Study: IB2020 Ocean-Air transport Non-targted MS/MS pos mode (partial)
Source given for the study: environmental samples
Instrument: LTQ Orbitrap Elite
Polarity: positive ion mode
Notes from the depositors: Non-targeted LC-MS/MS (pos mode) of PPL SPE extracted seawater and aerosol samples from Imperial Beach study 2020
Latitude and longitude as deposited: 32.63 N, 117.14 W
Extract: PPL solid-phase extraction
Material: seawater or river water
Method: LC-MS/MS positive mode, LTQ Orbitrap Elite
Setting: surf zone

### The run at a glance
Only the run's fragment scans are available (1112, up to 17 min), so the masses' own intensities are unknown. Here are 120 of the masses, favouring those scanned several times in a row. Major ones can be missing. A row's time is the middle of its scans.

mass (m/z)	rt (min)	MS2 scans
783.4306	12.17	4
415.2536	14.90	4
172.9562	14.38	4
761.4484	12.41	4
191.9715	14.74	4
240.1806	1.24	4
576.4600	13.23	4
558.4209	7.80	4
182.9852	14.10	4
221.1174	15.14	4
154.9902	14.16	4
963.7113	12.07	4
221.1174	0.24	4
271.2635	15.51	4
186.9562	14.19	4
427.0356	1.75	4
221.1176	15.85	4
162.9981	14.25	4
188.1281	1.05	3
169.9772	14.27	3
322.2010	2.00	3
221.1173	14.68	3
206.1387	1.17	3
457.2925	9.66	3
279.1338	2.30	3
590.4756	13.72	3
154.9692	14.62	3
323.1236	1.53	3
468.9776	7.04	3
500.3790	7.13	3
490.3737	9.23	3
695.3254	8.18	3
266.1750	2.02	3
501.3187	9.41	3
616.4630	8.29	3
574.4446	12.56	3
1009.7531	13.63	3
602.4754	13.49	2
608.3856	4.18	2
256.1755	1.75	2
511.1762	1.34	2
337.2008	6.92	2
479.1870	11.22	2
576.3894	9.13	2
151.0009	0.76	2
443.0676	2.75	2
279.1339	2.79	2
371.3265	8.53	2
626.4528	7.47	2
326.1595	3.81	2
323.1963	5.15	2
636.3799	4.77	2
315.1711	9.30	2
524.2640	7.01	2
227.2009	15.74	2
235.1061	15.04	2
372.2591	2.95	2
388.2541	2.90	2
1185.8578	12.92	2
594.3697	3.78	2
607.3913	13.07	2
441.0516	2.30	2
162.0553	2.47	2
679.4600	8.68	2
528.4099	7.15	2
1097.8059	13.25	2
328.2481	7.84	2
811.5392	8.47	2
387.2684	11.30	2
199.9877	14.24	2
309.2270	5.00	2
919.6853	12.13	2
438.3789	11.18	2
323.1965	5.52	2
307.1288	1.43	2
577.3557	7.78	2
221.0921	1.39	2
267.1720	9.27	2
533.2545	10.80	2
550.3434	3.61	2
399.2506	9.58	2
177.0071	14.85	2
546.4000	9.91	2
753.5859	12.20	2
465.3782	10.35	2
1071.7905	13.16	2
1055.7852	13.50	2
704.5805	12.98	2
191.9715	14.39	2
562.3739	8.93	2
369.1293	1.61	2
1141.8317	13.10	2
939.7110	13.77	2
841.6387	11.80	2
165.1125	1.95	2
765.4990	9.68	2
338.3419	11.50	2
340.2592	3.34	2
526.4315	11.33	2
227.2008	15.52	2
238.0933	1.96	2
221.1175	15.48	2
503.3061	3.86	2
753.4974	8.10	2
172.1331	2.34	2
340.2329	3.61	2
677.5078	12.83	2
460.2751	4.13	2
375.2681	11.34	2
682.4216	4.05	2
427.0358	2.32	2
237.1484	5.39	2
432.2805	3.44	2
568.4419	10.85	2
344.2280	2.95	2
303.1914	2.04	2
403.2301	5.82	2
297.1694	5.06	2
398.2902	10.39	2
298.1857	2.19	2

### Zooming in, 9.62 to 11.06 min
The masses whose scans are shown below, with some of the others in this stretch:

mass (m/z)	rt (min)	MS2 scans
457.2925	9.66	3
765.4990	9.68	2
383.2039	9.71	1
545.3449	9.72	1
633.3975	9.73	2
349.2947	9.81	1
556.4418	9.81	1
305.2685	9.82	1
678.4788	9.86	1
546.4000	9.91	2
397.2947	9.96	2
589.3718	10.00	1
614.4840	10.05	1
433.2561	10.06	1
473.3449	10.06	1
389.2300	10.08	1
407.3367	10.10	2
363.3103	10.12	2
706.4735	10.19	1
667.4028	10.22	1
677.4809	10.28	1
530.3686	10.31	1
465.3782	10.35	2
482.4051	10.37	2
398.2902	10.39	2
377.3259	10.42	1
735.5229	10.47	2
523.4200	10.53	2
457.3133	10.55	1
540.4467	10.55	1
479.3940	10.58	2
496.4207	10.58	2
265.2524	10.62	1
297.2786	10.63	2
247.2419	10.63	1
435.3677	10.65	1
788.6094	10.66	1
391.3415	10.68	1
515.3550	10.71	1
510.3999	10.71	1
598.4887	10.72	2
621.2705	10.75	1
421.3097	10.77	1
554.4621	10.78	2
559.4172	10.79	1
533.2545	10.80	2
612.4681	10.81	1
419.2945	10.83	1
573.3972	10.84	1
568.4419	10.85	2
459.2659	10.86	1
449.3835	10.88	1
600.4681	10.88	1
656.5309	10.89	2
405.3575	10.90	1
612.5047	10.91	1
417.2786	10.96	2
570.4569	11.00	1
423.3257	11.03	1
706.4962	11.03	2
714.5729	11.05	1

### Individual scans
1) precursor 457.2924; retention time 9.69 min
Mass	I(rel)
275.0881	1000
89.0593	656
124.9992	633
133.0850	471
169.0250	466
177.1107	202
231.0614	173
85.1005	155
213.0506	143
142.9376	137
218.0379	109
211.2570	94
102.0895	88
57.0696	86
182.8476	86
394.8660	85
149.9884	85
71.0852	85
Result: Tentatively CCCCCCCCCCCCCOCCOCCOCCOCCOP(=O)(O)O or a related isomer (C21H45O8P, [M+H]+). Confidence 0.51. Class: Organic phosphoric acids and derivatives.
Candidates for C21H45O8P [M+H]+, with the chance of each: CCCCCCCCCCCCCOCCOCCOCCOCCOP(=O)(O)O, p=0.32 | CC(C)CCCCCCCCCCOCCOCCOCCOCCOP(=O)(O)O (in silico), p=0.03 | not listed, p=0.65
Peak formulas, by exact mass: 275.0881 C8H20O8P+ (C13H26 lost) | 231.0614 C6H16O7P+ | 213.0506 C6H14O6P+ | 177.1107 C8H17O4+ | 169.0250 C4H10O5P+ | 133.0850 C6H13O3+ | 124.9992 C2H6O4P+ | 89.0593 C4H9O2+ | 85.1005 C6H13+ | 71.0852 C5H11+ | 57.0696 C4H9+

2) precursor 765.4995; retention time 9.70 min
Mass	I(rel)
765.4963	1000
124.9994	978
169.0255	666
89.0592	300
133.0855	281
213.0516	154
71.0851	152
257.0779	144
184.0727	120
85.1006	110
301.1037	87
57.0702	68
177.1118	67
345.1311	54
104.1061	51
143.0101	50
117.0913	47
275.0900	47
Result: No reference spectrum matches. No formula scored well. By mass alone: 133.0855 C6H13O3+, 104.1061 C5H14NO+, 89.0592 C4H9O2+, 85.1006 C6H13+, 71.0851 C5H11+. Commonly read as 133.0855 (polyethylene glycol unit), 89.0592 (polyethylene glycol unit), though other structures fit.

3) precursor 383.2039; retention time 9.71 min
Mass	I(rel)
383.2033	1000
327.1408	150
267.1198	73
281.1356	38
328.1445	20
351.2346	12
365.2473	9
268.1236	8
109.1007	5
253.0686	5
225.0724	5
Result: Likely Tributyl citrate, CCCCOC(=O)CC(O)(CC(=O)OCCCC)C(=O)OCCCC (C18H32O7, [M+Na]+). Confidence 0.86. Class: Carboxylic acids and derivatives.
Candidates for C18H32O7 [M+Na]+, with the chance of each: Tributyl citrate, CCCCOC(=O)CC(O)(CC(=O)OCCCC)C(=O)OCCCC, p=0.86 | tris(2-methylpropyl) 2-hydroxypropane-1,2,3-tricarboxylate, CC(C)COC(=O)CC(O)(CC(=O)OCC(C)C)C(=O)OCC(C)C, p=0.06 | not listed, p=0.08
Peak formulas, by exact mass: 383.2033 precursor | 327.1408 C14H24NaO7+ (C4H8 lost) | 281.1356 C13H22NaO5+ (C5H10O2 lost) | 267.1198 C12H20NaO5+ (C6H12O2 lost)

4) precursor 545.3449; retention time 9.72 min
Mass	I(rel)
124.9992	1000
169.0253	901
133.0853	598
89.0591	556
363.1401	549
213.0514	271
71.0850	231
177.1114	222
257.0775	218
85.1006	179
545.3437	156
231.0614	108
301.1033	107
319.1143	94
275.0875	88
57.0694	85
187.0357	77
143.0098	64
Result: Tentatively CCCCCCCCCCCCCOCCOCCOCCOCCOCCOCCOP(=O)(O)O or a related isomer (C25H53O10P, [M+H]+). Confidence 0.51.
Candidates for C25H53O10P [M+H]+, with the chance of each: CCCCCCCCCCCCCOCCOCCOCCOCCOCCOCCOP(=O)(O)O, p=0.18 | CC(C)CCCCCCCCCCOCCOCCOCCOCCOCCOCCOP(=O)(O)O, p=0.08 | not listed, p=0.74
Peak formulas, by exact mass: 545.3437 precursor | 363.1401 C12H28O10P+ (C13H26 lost) | 319.1143 C10H24O9P+ | 301.1033 C10H22O8P+ | 275.0875 C8H20O8P+ | 257.0775 C8H18O7P+ | 231.0614 C6H16O7P+ | 213.0514 C6H14O6P+ | 187.0357 C4H12O6P+ | 177.1114 C8H17O4+ | 169.0253 C4H10O5P+ | 143.0098 C2H8O5P+ | 133.0853 C6H13O3+ | 124.9992 C2H6O4P+ | 89.0591 C4H9O2+ | 85.1006 C6H13+ | 71.0850 C5H11+ | 57.0694 C4H9+

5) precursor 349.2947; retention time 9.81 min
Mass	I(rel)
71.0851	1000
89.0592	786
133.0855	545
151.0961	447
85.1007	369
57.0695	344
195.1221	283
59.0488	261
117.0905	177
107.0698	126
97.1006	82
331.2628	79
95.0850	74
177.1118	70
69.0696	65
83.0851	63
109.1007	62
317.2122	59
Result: Tentatively 2-[2-[2-(2-undecoxyethoxy)ethoxy]ethoxy]ethanol, CCCCCCCCCCCOCCOCCOCCOCCO or a related isomer (C19H40O5, [M+H]+). Confidence 0.69.
Peak formulas, by exact mass: 195.1221 C8H19O5+ (C11H22 lost) | 151.0961 C6H15O4+ (C13H26O lost) | 117.0905 C6H13O2+ | 109.1007 C8H13+ | 107.0698 C4H11O3+ | 97.1006 C7H13+ | 95.0850 C7H11+ | 85.1007 C6H13+ | 83.0851 C6H11+ | 71.0851 C5H11+ | 69.0696 C5H9+ | 59.0488 C3H7O+ | 57.0695 C4H9+

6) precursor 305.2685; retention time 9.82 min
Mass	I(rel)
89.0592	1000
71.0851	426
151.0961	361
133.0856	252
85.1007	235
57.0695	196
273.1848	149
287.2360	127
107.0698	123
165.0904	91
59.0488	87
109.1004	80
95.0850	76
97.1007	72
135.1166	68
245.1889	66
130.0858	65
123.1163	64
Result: Tentatively 2-[2-(2-undecoxyethoxy)ethoxy]ethanol, CCCCCCCCCCCOCCOCCOCCO or a related isomer (C17H36O4, [M+H]+). Confidence 0.59.
Peak formulas, by exact mass: 151.0961 C6H15O4+ (C11H22 lost) | 135.1166 C10H15+ | 123.1163 C9H15+ | 109.1004 C8H13+ | 107.0698 C4H11O3+ (C13H26O lost) | 97.1007 C7H13+ | 95.0850 C7H11+ | 85.1007 C6H13+ | 71.0851 C5H11+ | 59.0488 C3H7O+ | 57.0695 C4H9+

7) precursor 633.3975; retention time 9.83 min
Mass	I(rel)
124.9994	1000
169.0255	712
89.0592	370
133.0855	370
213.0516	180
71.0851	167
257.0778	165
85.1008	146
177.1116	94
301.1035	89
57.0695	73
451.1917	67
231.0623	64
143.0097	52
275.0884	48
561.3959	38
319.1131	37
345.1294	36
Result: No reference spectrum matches. Tentative formulas, best first: C34H58NaO9+ 0.30. By mass alone: 133.0855 C6H13O3+, 89.0592 C4H9O2+, 85.1008 C6H13+, 71.0851 C5H11+, 57.0695 C4H9+. Commonly read as 133.0855 (polyethylene glycol unit), 89.0592 (polyethylene glycol unit), though other structures fit.

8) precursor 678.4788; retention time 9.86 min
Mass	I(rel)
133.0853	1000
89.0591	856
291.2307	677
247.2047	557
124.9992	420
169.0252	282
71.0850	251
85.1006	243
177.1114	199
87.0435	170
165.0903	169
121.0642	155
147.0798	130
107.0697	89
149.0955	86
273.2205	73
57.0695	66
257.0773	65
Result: Tentatively CCCCCCCCCc1ccc(OCCOCCOCCOCCOCCOCCOCCOCCOCCOCCO)cc1 or a related isomer (C35H64O11, [M+NH4]+). Confidence 0.52.
Candidates for C35H64O11 [M+NH4]+, with the chance of each: CCCCCCCCCc1ccc(OCCOCCOCCOCCOCCOCCOCCOCCOCCOCCO)cc1, p=0.17 | CCCCCCC(C)(C)c1ccc(OCCOCCOCCOCCOCCOCCOCCOCCOCCOCCO)cc1, p=0.14 | CC(C)CC(C)CC(C)c1ccc(OCCOCCOCCOCCOCCOCCOCCOCCOCCOCCO)cc1, p=0.06 | not listed, p=0.63
Peak formulas, by exact mass: 291.2307 C19H31O2+ | 273.2205 C19H29O+ | 247.2047 C17H27O+ | 177.1114 C8H17O4+ | 165.0903 C10H13O2+ | 149.0955 C10H13O+ | 147.0798 C10H11O+ | 133.0853 C6H13O3+ | 121.0642 C8H9O+ | 107.0697 C4H11O3+ | 89.0591 C4H9O2+ | 87.0435 C4H7O2+ | 85.1006 C6H13+ | 71.0850 C5H11+ | 57.0695 C4H9+

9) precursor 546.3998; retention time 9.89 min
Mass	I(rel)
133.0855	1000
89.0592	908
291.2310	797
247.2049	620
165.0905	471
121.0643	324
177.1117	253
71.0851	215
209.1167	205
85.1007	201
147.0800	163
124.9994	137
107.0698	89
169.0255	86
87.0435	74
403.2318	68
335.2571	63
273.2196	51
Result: Composition C29H56NO8+; not identified further. Confidence 1.00. Class: Benzene and substituted derivatives.
Peak formulas, by exact mass: 403.2318 C20H35O8+ (C9H21N lost) | 291.2310 C19H31O2+ | 273.2196 C19H29O+ | 247.2049 C17H27O+ | 209.1167 C12H17O3+ | 165.0905 C10H13O2+ | 147.0800 C10H11O+ | 121.0643 C8H9O+ | 107.0698 C4H11O3+ | 87.0435 C4H7O2+ | 85.1007 C6H13+ | 71.0851 C5H11+

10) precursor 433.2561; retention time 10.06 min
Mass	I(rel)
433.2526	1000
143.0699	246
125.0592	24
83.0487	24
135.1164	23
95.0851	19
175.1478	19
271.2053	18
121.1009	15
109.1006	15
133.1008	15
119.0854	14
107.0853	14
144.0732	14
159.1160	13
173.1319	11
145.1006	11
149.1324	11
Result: Ion C23H38NaO6+, likely [M+Na]+ of C23H38O6; structure open. A better scan would help confirm this. Confidence 0.75.
Peak formulas, by exact mass: 433.2526 precursor | 271.2053 C19H27O+ | 175.1478 C13H19+ | 173.1319 C13H17+ | 159.1160 C12H15+ | 149.1324 C11H17+ | 145.1006 C11H13+ | 143.0699 C7H11O3+ | 135.1164 C10H15+ | 133.1008 C10H13+ | 125.0592 C7H9O2+ | 121.1009 C9H13+ | 119.0854 C9H11+ | 109.1006 C8H13+ | 107.0853 C8H11+ | 95.0851 C7H11+ | 83.0487 C5H7O+

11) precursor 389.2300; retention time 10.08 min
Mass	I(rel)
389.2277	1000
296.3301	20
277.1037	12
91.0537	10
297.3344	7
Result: Tentative composition C21H34NaO5+.

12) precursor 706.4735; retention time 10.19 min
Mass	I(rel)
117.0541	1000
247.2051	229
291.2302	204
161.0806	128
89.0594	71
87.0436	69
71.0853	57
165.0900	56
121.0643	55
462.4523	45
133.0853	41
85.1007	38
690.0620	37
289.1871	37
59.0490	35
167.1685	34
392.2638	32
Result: [M+NH4]+ of C36H64O12; best candidate, uncertain: CCCCCCCCCc1ccc(OCCOCCOCCOCCOCCOCCOCCOCCOCCOCC(=O)OC)cc1. Confidence 0.62. Class: Phenol ethers.
Candidates for C36H64O12 [M+NH4]+, with the chance of each: CCCCCCCCCc1ccc(OCCOCCOCCOCCOCCOCCOCCOCCOCCOCC(=O)OC)cc1, p=0.62 | CCCCCCCCCc1ccc(OCCOCCOCCOCCOCCOCCOCCOCCOCCOCCC(=O)O)cc1, p=0.06 | not listed, p=0.32
Peak formulas, by exact mass: 291.2302 C19H31O2+ | 247.2051 C17H27O+ | 165.0900 C10H13O2+ | 161.0806 C7H13O4+ | 133.0853 C6H13O3+ | 121.0643 C8H9O+ | 117.0541 C5H9O3+ | 89.0594 C4H9O2+ | 87.0436 C4H7O2+ | 71.0853 C5H11+

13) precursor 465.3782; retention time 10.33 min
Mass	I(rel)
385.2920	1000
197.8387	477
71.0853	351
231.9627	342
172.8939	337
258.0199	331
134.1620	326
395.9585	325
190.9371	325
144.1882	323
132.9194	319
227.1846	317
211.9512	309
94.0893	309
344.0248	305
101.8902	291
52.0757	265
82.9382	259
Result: Tentative composition C25H53O7+. A better scan would help confirm this.

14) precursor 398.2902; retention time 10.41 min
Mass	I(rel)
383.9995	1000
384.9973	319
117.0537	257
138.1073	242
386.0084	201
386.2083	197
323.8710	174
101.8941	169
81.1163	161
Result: Tentative composition C22H40NO5+.

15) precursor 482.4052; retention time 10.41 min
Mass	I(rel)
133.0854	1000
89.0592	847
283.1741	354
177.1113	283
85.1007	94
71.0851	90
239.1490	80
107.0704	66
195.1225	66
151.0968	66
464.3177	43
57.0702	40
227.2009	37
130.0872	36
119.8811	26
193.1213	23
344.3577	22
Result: Ion C25H56NO7+, likely [M+NH4]+ of C25H52O7; structure open. Confidence 0.88.
Candidates for C25H52O7 [M+NH4]+, with the chance of each: CCCCCCCCCCCCCOCCOCCOCCOCCOCCOCCO, p=0.27 | CCCCCCCCCCCC(C)OCCOCCOCCOCCOCCOCCO (in silico), p=0.08 | not listed, p=0.65
Peak formulas, by exact mass: 283.1741 C12H27O7+ (C13H29N lost) | 195.1225 C8H19O5+ | 151.0968 C6H15O4+ | 107.0704 C4H11O3+ | 85.1007 C6H13+ | 71.0851 C5H11+ | 57.0702 C4H9+

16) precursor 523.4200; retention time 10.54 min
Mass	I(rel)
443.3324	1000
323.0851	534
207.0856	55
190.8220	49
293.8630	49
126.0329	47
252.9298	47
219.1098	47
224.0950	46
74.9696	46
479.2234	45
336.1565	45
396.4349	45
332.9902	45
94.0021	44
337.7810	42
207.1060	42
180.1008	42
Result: Tentative composition C28H59O8+. A better scan would help confirm this.

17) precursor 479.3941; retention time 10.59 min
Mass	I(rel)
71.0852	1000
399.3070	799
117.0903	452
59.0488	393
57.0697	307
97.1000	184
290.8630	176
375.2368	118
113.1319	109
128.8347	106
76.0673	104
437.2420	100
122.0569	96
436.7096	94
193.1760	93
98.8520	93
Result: Tentative composition C26H55O7+. Confidence 0.81.
Candidates for C26H54O7 [M+H]+, with the chance of each: CCCCCCCCOC(C)COC(C)COC(C)COC(C)COC(C)COC(C)CO, p=0.26 | CCCCOCC(C)OCC(C)OCC(C)OCC(C)OCC(C)OCC(C)OCCCC, p=0.07 | CCCCC(CC)COCC(CC)OCC(CC)OCC(CC)OCCOCCOCCO, p=0.06 | 3,6,9,12,15,18-Hexaoxadotriacontan-1-ol, CCCCCCCCCCCCCCOCCOCCOCCOCCOCCOCCO, p=0.04 | CCCCCCCCCCCCCCOOCCOCCOCCOCCOCCOCC, p=0.04 | not listed, p=0.53
Peak formulas, by exact mass: 117.0903 C6H13O2+ | 113.1319 C8H17+ | 97.1000 C7H13+ | 71.0852 C5H11+ | 59.0488 C3H7O+ | 57.0697 C4H9+

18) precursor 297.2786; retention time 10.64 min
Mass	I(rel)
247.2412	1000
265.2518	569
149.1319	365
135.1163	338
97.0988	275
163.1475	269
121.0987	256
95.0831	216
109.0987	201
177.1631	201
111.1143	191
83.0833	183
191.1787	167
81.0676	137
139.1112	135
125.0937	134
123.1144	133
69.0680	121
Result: Composition C19H37O2+; not identified further. A better scan would help confirm this. Confidence 0.98.
Peak formulas, by exact mass: 265.2518 C18H33O+ (CH4O lost) | 247.2412 C18H31+ | 163.1475 C12H19+ | 149.1319 C11H17+ | 139.1112 C9H15O+ (C10H22O lost) | 135.1163 C10H15+

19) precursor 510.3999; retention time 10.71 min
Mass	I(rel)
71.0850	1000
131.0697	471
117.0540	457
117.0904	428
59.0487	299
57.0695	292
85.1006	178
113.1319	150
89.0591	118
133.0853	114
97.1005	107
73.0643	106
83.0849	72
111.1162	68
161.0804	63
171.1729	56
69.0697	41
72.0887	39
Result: Ion C26H56NO8+, likely [M+NH4]+ of C26H52O8; structure open. Confidence 0.96.
Peak formulas, by exact mass: 171.1729 C11H23O+ | 161.0804 C7H13O4+ | 133.0853 C6H13O3+ | 131.0697 C6H11O3+ | 117.0904 C6H13O2+ | 117.0540 C5H9O3+ | 113.1319 C8H17+ | 111.1162 C8H15+ | 97.1005 C7H13+ | 89.0591 C4H9O2+ | 85.1006 C6H13+ | 83.0849 C6H11+ | 73.0643 C4H9O+ | 71.0850 C5H11+ | 69.0697 C5H9+ | 59.0487 C3H7O+ | 57.0695 C4H9+

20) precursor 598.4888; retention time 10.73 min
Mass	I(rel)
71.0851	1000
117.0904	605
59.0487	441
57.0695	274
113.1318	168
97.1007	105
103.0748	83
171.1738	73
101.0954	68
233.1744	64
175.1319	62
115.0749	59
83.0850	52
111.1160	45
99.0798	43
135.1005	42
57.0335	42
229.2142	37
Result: Ion C31H68NO9+, likely [M+NH4]+ of C31H64O9; structure open. Confidence 0.90. Class: Organooxygen compounds.
Peak formulas, by exact mass: 233.1744 C12H25O4+ | 175.1319 C9H19O3+ | 171.1738 C11H23O+ | 135.1005 C6H15O3+ | 117.0904 C6H13O2+ | 115.0749 C6H11O2+ | 113.1318 C8H17+ | 111.1160 C8H15+ | 103.0748 C5H11O2+ | 101.0954 C6H13O+ | 99.0798 C6H11O+ | 97.1007 C7H13+ | 83.0850 C6H11+ | 71.0851 C5H11+ | 59.0487 C3H7O+ | 57.0695 C4H9+ | 57.0335 C3H5O+

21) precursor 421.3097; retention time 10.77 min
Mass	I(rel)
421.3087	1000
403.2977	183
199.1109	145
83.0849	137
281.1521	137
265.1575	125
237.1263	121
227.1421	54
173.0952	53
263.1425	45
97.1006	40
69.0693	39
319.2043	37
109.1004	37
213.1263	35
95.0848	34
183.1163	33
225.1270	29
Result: Composition C29H41O2+; not identified further. Confidence 0.94.
Peak formulas, by exact mass: 421.3087 precursor | 403.2977 C29H39O+ (H2O lost) | 319.2043 C23H27O+ (C6H14O lost) | 281.1521 C19H21O2+ (C10H20 lost) | 265.1575 C19H21O+ (C10H20O lost) | 263.1425 C19H19O+ (C10H22O lost) | 237.1263 C17H17O+ (C12H24O lost) | 227.1421 C16H19O+ (C13H22O lost) | 225.1270 C16H17O+ (C13H24O lost) | 213.1263 C15H17O+ | 199.1109 C14H15O+ | 183.1163 C14H15+ | 173.0952 C12H13O+ | 109.1004 C8H13+ | 97.1006 C7H13+ | 95.0848 C7H11+ | 83.0849 C6H11+ | 69.0693 C5H9+

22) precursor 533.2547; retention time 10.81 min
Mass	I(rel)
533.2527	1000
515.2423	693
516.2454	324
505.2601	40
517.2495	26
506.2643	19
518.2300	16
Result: Tentative composition C33H33N4O3+. Confidence 0.60.
Peak formulas, by exact mass: 533.2527 precursor | 515.2423 C33H31N4O2+ (H2O lost)

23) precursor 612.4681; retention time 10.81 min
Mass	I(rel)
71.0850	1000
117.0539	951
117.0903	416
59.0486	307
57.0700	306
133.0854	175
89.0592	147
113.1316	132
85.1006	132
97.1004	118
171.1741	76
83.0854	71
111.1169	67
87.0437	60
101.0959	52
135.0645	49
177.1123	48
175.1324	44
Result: Ion C31H66NO10+, likely [M+NH4]+ of C31H62O10; structure open. Confidence 0.90.
Peak formulas, by exact mass: 177.1123 C8H17O4+ | 175.1324 C9H19O3+ | 171.1741 C11H23O+ | 135.0645 C5H11O4+ | 133.0854 C6H13O3+ | 117.0903 C6H13O2+ | 117.0539 C5H9O3+ | 113.1316 C8H17+ | 111.1169 C8H15+ | 101.0959 C6H13O+ | 97.1004 C7H13+ | 89.0592 C4H9O2+ | 87.0437 C4H7O2+ | 85.1006 C6H13+ | 83.0854 C6H11+ | 71.0850 C5H11+ | 59.0486 C3H7O+ | 57.0700 C4H9+

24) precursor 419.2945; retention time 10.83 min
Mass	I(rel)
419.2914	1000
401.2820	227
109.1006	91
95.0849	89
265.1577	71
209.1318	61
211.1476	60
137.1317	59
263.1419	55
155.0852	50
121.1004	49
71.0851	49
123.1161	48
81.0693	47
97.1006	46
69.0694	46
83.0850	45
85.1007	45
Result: Tentative composition C29H39O2+. A better scan would help confirm this. Confidence 0.90.
Peak formulas, by exact mass: 419.2914 precursor | 401.2820 C29H37O+ (H2O lost) | 265.1577 C19H21O+ (C10H18O lost) | 263.1419 C19H19O+ (C10H20O lost) | 211.1476 C16H19+ | 209.1318 C16H17+ | 155.0852 C12H11+ | 137.1317 C10H17+ | 123.1161 C9H15+ | 121.1004 C9H13+ | 109.1006 C8H13+ | 97.1006 C7H13+ | 95.0849 C7H11+ | 85.1007 C6H13+ | 83.0850 C6H11+ | 81.0693 C6H9+ | 71.0851 C5H11+ | 69.0694 C5H9+

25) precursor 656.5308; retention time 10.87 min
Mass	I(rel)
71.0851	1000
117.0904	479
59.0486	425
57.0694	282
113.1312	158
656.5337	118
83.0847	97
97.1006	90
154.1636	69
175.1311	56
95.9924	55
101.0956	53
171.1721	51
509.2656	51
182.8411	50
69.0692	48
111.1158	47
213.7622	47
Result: Ion C34H74NO10+, likely [M+NH4]+ of C34H70O10; structure open. Confidence 0.81. Class: Organooxygen compounds.
Peak formulas, by exact mass: 656.5337 precursor | 117.0904 C6H13O2+ | 113.1312 C8H17+ | 111.1158 C8H15+ | 101.0956 C6H13O+ | 97.1006 C7H13+ | 83.0847 C6H11+ | 71.0851 C5H11+ | 69.0692 C5H9+ | 59.0486 C3H7O+ | 57.0694 C4H9+

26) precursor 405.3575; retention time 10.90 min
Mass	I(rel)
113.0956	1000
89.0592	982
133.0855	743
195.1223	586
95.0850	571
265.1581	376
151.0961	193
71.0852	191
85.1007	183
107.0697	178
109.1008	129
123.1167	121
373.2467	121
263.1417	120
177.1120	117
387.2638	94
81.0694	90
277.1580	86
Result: Composition C23H49O5+; not identified further. Another ion of the same compound would help confirm this. Confidence 0.92.
Peak formulas, by exact mass: 195.1223 C8H19O5+ | 151.0961 C6H15O4+ | 123.1167 C9H15+ | 113.0956 C7H13O+ | 109.1008 C8H13+ | 107.0697 C4H11O3+ | 95.0850 C7H11+ | 85.1007 C6H13+ | 81.0694 C6H9+ | 71.0852 C5H11+

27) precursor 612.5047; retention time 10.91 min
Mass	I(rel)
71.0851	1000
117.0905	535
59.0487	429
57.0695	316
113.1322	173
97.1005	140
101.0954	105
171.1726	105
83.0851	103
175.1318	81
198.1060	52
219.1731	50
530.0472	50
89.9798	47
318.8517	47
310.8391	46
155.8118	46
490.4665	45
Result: Ion C32H70NO9+, likely [M+NH4]+ of C32H66O9; structure open. Confidence 0.96.
Candidates for C32H66O9 [M+NH4]+, with the chance of each: CCCCCCCCOCC(C)OCC(C)OCC(C)OCC(C)OCC(C)OCC(C)OCC(C)OCC(C)O (in silico), p=0.11 | CCCCC(CC)COCC(C)OCC(C)OCC(C)OCC(C)OCC(C)OCC(C)OCC(C)OCC(C)O (in silico), p=0.05 | not listed, p=0.84
Peak formulas, by exact mass: 219.1731 C15H23O+ | 175.1318 C9H19O3+ | 171.1726 C11H23O+ | 117.0905 C6H13O2+ | 113.1322 C8H17+ | 101.0954 C6H13O+ | 97.1005 C7H13+ | 83.0851 C6H11+ | 71.0851 C5H11+ | 59.0487 C3H7O+ | 57.0695 C4H9+

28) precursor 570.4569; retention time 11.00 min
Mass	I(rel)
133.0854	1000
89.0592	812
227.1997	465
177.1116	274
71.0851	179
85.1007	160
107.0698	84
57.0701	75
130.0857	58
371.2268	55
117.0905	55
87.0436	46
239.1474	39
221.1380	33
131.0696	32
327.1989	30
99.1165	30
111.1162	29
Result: Composition C29H64NO9+; not identified further. Confidence 0.98.
Peak formulas, by exact mass: 371.2268 C16H35O9+ (C13H29N lost) | 227.1997 C14H27O2+ | 177.1116 C8H17O4+ | 133.0854 C6H13O3+ | 117.0905 C6H13O2+ | 107.0698 C4H11O3+ | 89.0592 C4H9O2+ | 87.0436 C4H7O2+ | 85.1007 C6H13+ | 71.0851 C5H11+ | 57.0701 C4H9+

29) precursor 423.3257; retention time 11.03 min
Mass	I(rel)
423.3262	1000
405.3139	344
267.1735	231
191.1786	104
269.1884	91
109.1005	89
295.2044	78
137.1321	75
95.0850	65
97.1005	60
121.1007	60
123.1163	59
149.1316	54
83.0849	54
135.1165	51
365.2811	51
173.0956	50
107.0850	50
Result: Composition C29H43O2+; not identified further. Confidence 0.99.
Peak formulas, by exact mass: 423.3262 precursor | 405.3139 C29H41O+ (H2O lost) | 295.2044 C21H27O+ (C8H16O lost) | 269.1884 C19H25O+ (C10H18O lost) | 267.1735 C19H23O+ (C10H20O lost) | 191.1786 C14H23+ | 173.0956 C12H13O+ | 149.1316 C11H17+ | 137.1321 C10H17+ | 135.1165 C10H15+ | 123.1163 C9H15+ | 121.1007 C9H13+ | 109.1005 C8H13+ | 107.0850 C8H11+ | 97.1005 C7H13+ | 95.0850 C7H11+ | 83.0849 C6H11+

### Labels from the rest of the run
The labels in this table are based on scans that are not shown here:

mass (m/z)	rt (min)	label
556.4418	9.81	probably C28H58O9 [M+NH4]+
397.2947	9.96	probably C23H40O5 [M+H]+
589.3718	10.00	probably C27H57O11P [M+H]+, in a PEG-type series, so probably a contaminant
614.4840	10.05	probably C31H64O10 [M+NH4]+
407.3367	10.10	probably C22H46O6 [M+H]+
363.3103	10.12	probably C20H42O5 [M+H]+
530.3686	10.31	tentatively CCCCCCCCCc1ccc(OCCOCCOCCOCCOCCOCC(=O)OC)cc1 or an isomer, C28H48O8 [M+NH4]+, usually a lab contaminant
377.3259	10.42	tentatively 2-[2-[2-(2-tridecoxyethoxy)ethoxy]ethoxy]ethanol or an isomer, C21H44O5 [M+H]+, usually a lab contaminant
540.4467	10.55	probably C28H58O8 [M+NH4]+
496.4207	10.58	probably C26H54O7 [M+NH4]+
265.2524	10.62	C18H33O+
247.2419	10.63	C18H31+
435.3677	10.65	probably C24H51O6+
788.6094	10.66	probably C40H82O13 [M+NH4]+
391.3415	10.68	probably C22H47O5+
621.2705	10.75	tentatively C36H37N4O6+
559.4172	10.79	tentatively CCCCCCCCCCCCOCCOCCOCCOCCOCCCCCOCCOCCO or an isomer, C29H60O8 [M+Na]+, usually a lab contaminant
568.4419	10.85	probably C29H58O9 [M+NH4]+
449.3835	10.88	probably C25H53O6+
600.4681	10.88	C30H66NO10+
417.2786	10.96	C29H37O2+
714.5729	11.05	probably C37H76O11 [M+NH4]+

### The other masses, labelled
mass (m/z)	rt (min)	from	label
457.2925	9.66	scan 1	tentatively CCCCCCCCCCCCCOCCOCCOCCOCCOP(=O)(O)O or an isomer, C21H45O8P [M+H]+, usually a lab contaminant
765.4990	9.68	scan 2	no label
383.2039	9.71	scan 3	likely Tributyl citrate, C18H32O7 [M+Na]+, usually a lab contaminant
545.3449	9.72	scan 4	tentatively CCCCCCCCCCCCCOCCOCCOCCOCCOCCOCCOP(=O)(O)O or an isomer, C25H53O10P [M+H]+, usually a lab contaminant
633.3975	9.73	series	probably an ethoxylated polymer, one of a series 44.026 Da apart in neutral mass
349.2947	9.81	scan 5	tentatively 2-[2-[2-(2-undecoxyethoxy)ethoxy]ethoxy]ethanol or an isomer, C19H40O5 [M+H]+, usually a lab contaminant
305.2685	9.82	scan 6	tentatively 2-[2-(2-undecoxyethoxy)ethoxy]ethanol or an isomer, C17H36O4 [M+H]+, usually a lab contaminant
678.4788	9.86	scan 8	tentatively CCCCCCCCCc1ccc(OCCOCCOCCOCCOCCOCCOCCOCCOCCOCCO)cc1 or an isomer, C35H64O11 [M+NH4]+, usually a lab contaminant
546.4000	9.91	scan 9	C29H56NO8+
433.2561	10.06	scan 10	probably C23H38O6 [M+Na]+
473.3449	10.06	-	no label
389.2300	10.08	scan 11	tentatively C21H34NaO5+
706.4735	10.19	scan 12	tentatively CCCCCCCCCc1ccc(OCCOCCOCCOCCOCCOCCOCCOCCOCCOCC(=O)OC)cc1, C36H64O12 [M+NH4]+, usually a lab contaminant
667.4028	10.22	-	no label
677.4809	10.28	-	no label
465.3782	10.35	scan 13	tentatively C25H53O7+
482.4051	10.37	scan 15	probably C25H52O7 [M+NH4]+
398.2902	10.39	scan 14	tentatively C22H40NO5+
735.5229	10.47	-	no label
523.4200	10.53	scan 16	tentatively C28H59O8+
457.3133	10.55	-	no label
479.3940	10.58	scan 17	tentatively C26H55O7+
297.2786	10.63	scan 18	probably C19H37O2+
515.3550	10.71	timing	probably [M+Na]+ of the molecule that gives 510.3999 (C26H52O8)
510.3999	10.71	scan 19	probably C26H52O8 [M+NH4]+
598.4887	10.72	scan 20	probably C31H64O9 [M+NH4]+
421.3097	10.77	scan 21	C29H41O2+
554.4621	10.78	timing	probably [M+NH4]+ of the molecule that gives 559.4172 (tentatively CCCCCCCCCCCCOCCOCCOCCOCCOCCCCCOCCOCCO or an isomer), usually a lab contaminant
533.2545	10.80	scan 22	tentatively C33H33N4O3+
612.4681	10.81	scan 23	probably C31H62O10 [M+NH4]+
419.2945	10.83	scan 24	tentatively C29H39O2+
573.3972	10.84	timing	probably [M+Na]+ of the molecule that gives 568.4419 (C29H58O9)
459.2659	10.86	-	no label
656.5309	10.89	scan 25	probably C34H70O10 [M+NH4]+
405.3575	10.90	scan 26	probably C23H49O5+
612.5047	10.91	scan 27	probably C32H66O9 [M+NH4]+
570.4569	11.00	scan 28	C29H64NO9+
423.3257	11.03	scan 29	C29H43O2+
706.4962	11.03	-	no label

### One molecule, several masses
- At 10.71 min, 2 masses probably come from one molecule, C26H52O8: 510.3999 [M+NH4]+ and 515.3550 [M+Na]+.
- At 10.79 min, 2 masses probably come from one molecule, tentatively CCCCCCCCCCCCOCCOCCOCCOCCOCCCCCOCCOCCO or an isomer (C29H60O8), usually a lab contaminant: 559.4172 [M+Na]+ and 554.4621 [M+NH4]+.
- At 10.85 min, 2 masses probably come from one molecule, C29H58O9: 568.4419 [M+NH4]+ and 573.3972 [M+Na]+.